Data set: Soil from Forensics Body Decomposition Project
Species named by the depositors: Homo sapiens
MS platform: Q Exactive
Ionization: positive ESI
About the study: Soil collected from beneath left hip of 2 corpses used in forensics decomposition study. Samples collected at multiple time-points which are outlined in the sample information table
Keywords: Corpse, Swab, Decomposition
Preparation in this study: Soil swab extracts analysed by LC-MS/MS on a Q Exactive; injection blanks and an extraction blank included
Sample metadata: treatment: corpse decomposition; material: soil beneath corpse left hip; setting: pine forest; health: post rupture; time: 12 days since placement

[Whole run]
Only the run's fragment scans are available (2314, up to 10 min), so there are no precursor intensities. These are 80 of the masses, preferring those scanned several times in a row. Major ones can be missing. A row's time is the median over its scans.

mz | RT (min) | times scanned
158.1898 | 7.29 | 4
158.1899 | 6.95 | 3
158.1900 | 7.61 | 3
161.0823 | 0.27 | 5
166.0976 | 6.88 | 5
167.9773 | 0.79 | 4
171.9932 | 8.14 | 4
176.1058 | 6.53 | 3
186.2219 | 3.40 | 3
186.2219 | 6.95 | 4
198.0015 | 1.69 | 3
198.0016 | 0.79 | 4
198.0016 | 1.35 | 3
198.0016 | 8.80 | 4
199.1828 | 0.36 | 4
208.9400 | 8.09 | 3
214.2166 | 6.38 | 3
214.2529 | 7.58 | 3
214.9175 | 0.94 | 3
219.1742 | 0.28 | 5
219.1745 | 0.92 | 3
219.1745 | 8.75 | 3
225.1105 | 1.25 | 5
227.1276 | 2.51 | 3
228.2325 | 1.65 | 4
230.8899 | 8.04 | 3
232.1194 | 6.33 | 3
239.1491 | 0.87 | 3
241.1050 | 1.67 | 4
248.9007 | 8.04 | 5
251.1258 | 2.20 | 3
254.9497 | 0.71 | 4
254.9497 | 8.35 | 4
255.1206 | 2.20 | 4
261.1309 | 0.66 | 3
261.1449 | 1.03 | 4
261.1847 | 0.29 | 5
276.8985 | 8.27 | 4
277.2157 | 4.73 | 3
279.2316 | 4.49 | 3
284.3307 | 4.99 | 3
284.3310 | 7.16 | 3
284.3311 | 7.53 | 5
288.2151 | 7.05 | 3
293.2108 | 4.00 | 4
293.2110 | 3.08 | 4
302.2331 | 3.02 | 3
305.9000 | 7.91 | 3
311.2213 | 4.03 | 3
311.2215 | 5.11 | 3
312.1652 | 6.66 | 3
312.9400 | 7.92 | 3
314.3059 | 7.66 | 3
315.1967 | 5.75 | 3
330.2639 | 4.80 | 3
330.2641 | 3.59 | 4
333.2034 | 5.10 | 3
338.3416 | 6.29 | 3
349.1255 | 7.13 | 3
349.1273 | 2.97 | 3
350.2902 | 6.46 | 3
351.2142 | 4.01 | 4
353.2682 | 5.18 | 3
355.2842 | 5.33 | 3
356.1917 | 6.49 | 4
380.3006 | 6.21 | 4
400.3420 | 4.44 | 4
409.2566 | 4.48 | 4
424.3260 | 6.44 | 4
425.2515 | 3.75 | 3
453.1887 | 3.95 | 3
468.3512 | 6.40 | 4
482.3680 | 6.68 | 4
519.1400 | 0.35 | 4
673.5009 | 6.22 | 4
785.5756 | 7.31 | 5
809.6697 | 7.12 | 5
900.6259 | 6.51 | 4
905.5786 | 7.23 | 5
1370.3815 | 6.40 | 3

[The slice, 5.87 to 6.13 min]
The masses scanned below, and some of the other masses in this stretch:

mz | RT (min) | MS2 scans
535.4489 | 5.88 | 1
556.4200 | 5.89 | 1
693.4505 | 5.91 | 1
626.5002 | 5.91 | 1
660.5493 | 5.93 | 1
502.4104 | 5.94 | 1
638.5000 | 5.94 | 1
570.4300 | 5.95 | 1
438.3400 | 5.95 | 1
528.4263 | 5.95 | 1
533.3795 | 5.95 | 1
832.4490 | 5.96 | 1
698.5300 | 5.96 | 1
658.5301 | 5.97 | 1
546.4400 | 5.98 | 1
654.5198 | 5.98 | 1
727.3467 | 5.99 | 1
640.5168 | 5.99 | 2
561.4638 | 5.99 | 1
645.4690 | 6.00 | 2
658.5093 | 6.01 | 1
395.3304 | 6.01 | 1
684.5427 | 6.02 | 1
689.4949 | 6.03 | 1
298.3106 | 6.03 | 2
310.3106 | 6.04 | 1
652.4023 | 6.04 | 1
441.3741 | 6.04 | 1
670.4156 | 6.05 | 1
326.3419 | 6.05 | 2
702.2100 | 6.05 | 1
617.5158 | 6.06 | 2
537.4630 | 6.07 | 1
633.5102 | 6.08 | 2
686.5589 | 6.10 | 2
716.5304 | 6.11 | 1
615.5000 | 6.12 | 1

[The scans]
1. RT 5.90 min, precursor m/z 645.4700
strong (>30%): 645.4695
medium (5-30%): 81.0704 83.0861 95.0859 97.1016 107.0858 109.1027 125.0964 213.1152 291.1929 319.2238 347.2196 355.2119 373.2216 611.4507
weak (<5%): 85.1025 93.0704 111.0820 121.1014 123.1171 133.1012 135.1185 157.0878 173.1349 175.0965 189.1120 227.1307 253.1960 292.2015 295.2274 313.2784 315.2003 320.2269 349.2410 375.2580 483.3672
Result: Tentative composition C37H66NaO7+. This scan alone may not settle the call. (p = 0.77).
Structure candidates for C37H66O7 [M+Na]+, most likely first: Bullatacin, CCCCCCCCCCC(O)C1CCC(C2CCC(C(O)CCCCCCCCCCC(O)CC3=CC(C)OC3=O)O2)O1 0.08 | Squamocin, CCCCCCC(O)CCCC(O)C1CCC(C2CCC(C(O)CCCCCCCCCCCCC3=CC(C)OC3=O)O2)O1 0.04 | Bullatacinone, CCCCCCCCCCC(O)C1CCC(C2CCC(C(O)CCCCCCCCCCC3CC(CC(C)=O)C(=O)O3)O2)O1 0.03 | other 0.85

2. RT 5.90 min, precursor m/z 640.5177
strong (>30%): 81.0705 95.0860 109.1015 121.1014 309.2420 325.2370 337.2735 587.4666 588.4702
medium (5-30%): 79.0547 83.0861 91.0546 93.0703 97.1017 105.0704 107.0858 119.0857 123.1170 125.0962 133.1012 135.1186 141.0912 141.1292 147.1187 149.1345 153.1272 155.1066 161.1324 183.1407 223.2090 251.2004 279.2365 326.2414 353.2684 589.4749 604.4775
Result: Tentative composition C37H70NO7+. This spectrum alone may not be enough to confirm it. (p = 0.74)

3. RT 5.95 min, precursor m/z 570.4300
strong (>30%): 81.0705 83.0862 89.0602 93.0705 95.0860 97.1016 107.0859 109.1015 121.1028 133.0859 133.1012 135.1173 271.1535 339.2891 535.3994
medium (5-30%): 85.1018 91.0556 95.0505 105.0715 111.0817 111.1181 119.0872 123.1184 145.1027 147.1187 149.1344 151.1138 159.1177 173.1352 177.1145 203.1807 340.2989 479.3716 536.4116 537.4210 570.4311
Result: Small ions: 135.1173 C10H15+, 109.1015 C8H13+, 95.0860 C7H11+, 89.0602 C4H9O2+, 81.0705 C6H9+. Formula: undetermined. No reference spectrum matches.

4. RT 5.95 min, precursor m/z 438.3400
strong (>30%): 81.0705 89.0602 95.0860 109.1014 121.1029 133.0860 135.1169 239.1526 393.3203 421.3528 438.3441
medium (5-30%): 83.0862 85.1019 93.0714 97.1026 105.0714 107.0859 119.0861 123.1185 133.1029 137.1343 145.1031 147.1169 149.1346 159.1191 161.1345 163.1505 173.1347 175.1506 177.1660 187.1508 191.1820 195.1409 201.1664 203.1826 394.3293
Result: Precursor loses CH3NO to 393.3203. Small ions: 135.1169 C10H15+, 109.1014 C8H13+, 95.0860 C7H11+, 89.0602 C4H9O2+, 81.0705 C6H9+. Formula: undetermined. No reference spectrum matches.

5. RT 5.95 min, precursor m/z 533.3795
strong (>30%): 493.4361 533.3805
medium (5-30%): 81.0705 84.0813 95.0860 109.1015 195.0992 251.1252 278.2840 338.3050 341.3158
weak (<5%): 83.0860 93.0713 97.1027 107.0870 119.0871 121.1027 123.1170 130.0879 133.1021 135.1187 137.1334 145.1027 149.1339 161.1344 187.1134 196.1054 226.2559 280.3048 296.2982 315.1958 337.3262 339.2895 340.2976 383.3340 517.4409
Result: Small ions: 109.1015 C8H13+, 95.0860 C7H11+, 84.0813 C5H10N+, 83.0860 C6H11+, 81.0705 C6H9+. Formula: undetermined. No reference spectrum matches.

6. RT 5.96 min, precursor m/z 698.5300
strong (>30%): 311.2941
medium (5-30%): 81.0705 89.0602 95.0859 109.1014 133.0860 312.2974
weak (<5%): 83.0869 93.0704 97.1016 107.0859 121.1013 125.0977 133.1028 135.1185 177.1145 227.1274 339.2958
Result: Small ions: 109.1014 C8H13+, 95.0859 C7H11+, 89.0602 C4H9O2+, 81.0705 C6H9+. Formula: undetermined. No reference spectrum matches.

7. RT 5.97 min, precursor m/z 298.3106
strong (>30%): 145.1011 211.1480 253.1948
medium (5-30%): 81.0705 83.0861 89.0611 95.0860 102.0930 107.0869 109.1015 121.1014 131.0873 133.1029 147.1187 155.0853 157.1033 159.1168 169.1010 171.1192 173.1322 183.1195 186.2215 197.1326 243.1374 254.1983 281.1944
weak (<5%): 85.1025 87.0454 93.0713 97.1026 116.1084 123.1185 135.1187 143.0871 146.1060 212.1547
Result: Small ions: 95.0860 C7H11+, 83.0861 C6H11+, 81.0705 C6H9+. Formula: undetermined. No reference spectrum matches.

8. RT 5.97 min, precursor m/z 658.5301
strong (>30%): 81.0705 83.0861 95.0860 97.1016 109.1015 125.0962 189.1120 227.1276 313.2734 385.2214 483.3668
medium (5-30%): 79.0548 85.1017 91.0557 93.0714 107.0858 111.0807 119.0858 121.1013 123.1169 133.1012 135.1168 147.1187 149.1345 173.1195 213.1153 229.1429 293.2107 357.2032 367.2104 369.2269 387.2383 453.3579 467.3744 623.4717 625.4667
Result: Peaks explained: 313.2734 C19H37O3+, 227.1276 C12H19O4+, 95.0860 C7H11+, 81.0705 C6H9+. Ion formula C37H72NO8+; adduct and structure open. (p = 0.95)

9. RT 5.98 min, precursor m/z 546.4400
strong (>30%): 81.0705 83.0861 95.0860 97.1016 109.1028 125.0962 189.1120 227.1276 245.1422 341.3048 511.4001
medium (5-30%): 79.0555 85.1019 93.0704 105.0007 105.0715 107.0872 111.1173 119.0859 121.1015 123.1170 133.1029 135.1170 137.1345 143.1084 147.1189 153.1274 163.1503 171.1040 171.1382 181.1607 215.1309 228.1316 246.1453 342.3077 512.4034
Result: Assigned ions: 341.3048 C21H41O3+, 227.1276 C12H19O4+, 125.0962 C8H13O+, 97.1016 C7H13+. Ion formula C30H60NO7+; adduct and structure open. (p = 0.99)

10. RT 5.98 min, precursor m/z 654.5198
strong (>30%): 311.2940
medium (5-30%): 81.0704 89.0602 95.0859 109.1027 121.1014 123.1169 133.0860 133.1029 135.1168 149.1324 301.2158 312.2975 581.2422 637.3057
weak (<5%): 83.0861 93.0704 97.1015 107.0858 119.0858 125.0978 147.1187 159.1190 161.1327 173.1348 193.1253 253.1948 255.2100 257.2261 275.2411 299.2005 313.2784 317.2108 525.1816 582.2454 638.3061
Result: Peaks explained: 311.2940 C20H39O2+, 301.2158 C20H29O2+, 135.1168 C10H15+, 123.1169 C9H15+, 95.0859 C7H11+, 81.0704 C6H9+. C34H72NO10+; most likely C34H68O10 as [M+NH4]+. No structure assigned. (p = 0.96).
Structure candidates for C34H68O10 [M+NH4]+, most likely first: CCCCCCCCCCCCCCCCCC(=O)OCCOCCOCCOCCOCCOCCOCCOCCO 0.26 | other 0.74

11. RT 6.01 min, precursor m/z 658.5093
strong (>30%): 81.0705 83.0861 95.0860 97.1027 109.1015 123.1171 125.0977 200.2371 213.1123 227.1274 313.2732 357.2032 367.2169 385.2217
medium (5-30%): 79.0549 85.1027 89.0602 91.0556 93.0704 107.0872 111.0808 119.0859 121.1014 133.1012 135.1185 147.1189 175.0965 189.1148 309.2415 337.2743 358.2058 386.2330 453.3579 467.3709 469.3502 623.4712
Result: Precursor loses H2O + NH3 to 623.4712. Small ions: 123.1171 C9H15+, 109.1015 C8H13+, 95.0860 C7H11+, 83.0861 C6H11+, 81.0705 C6H9+. Formula: undetermined. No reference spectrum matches.

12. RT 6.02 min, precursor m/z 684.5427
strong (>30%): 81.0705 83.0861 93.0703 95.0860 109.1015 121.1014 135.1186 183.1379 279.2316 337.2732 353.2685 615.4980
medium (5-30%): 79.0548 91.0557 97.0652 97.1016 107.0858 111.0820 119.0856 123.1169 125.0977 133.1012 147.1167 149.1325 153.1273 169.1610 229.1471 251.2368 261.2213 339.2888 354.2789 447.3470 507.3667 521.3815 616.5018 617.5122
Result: Fragments: 109.1015 C8H13+, 95.0860 C7H11+, 81.0705 C6H9+. C39H74NO8+; most likely C39H70O8 as [M+NH4]+. No structure assigned. (p = 0.93)

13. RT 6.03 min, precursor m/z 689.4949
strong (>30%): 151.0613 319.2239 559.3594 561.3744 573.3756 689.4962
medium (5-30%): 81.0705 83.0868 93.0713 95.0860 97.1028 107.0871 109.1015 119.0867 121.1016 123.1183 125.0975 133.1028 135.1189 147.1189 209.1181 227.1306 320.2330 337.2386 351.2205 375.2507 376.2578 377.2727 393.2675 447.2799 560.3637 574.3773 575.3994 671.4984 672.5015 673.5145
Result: Appears at about the same time as scan 12, and together they fit one molecule, C39H70O8, as [M+NH4]+ there and [M+Na]+ here. That would make the ion C39H70NaO8+.

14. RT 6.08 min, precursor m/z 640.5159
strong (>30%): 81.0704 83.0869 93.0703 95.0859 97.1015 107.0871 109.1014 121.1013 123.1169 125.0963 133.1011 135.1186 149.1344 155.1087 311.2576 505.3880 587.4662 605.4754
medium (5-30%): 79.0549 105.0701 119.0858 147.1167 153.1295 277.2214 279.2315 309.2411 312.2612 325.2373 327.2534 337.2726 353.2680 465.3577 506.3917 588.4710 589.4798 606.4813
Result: Tentative composition C37H70NO7+. Another ion of the same compound would help confirm this. (p = 0.77)

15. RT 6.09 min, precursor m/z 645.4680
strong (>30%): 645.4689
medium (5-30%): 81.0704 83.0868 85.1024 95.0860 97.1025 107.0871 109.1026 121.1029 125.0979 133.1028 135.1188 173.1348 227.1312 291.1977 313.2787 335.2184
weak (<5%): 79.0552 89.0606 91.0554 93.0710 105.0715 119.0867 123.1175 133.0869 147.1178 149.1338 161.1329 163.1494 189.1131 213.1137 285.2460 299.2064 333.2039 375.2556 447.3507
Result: Tentative composition C37H66NaO7+. This scan alone may not settle the call.

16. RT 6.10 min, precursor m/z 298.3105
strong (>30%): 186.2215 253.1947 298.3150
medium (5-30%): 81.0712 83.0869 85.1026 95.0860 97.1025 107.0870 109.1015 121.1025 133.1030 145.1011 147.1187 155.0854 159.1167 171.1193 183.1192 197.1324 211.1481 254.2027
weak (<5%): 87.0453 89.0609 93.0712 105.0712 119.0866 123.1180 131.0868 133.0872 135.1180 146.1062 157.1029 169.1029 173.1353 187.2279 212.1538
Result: Small ions: 95.0860 C7H11+, 89.0609 C4H9O2+. Formula: undetermined. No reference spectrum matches.

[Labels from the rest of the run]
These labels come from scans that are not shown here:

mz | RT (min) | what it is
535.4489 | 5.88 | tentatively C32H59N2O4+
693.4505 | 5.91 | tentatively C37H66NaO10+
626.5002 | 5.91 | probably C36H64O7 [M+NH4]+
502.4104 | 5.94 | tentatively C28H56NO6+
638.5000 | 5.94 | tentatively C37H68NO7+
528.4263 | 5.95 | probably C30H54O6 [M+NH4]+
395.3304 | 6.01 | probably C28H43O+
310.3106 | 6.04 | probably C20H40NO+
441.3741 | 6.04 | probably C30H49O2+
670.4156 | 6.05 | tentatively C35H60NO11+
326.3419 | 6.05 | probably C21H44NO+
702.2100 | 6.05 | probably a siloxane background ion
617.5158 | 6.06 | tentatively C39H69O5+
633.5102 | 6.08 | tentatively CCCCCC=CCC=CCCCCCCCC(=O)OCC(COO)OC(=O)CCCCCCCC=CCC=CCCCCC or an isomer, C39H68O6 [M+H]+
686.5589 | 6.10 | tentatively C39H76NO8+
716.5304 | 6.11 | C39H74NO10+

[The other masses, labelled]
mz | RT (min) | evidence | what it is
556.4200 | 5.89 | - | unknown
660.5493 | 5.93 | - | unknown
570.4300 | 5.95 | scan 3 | unknown
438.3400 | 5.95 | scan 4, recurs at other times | unknown (perhaps background, or a peak's tail)
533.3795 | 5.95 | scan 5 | unknown
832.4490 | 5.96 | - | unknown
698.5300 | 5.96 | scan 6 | unknown
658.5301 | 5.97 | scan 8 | C37H72NO8+
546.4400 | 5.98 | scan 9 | C30H60NO7+
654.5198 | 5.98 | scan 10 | probably C34H68O10 [M+NH4]+
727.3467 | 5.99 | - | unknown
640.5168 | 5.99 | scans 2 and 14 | tentatively C37H70NO7+
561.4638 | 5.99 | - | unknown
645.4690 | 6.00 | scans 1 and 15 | tentatively C37H66NaO7+
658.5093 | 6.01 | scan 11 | unknown
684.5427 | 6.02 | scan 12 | probably C39H70O8 [M+NH4]+
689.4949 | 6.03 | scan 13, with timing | probably [M+Na]+ of the molecule that gives 684.5427 (C39H70O8)
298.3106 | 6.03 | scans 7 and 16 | unknown
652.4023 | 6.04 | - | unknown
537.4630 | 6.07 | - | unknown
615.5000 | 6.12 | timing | probably [M+H-H2O]+ of the molecule that gives 633.5102 (C39H68O6)

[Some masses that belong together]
- At 6.02 min, 2 masses probably come from one molecule, C39H70O8: 684.5427 [M+NH4]+ and 689.4949 [M+Na]+.
- At 6.08 min, 2 masses probably come from one molecule, tentatively CCCCCC=CCC=CCCCCCCCC(=O)OCC(COO)OC(=O)CCCCCCCC=CCC=CCCCCC or an isomer (C39H68O6): 633.5102 [M+H]+ and 615.5000 [M+H-H2O]+.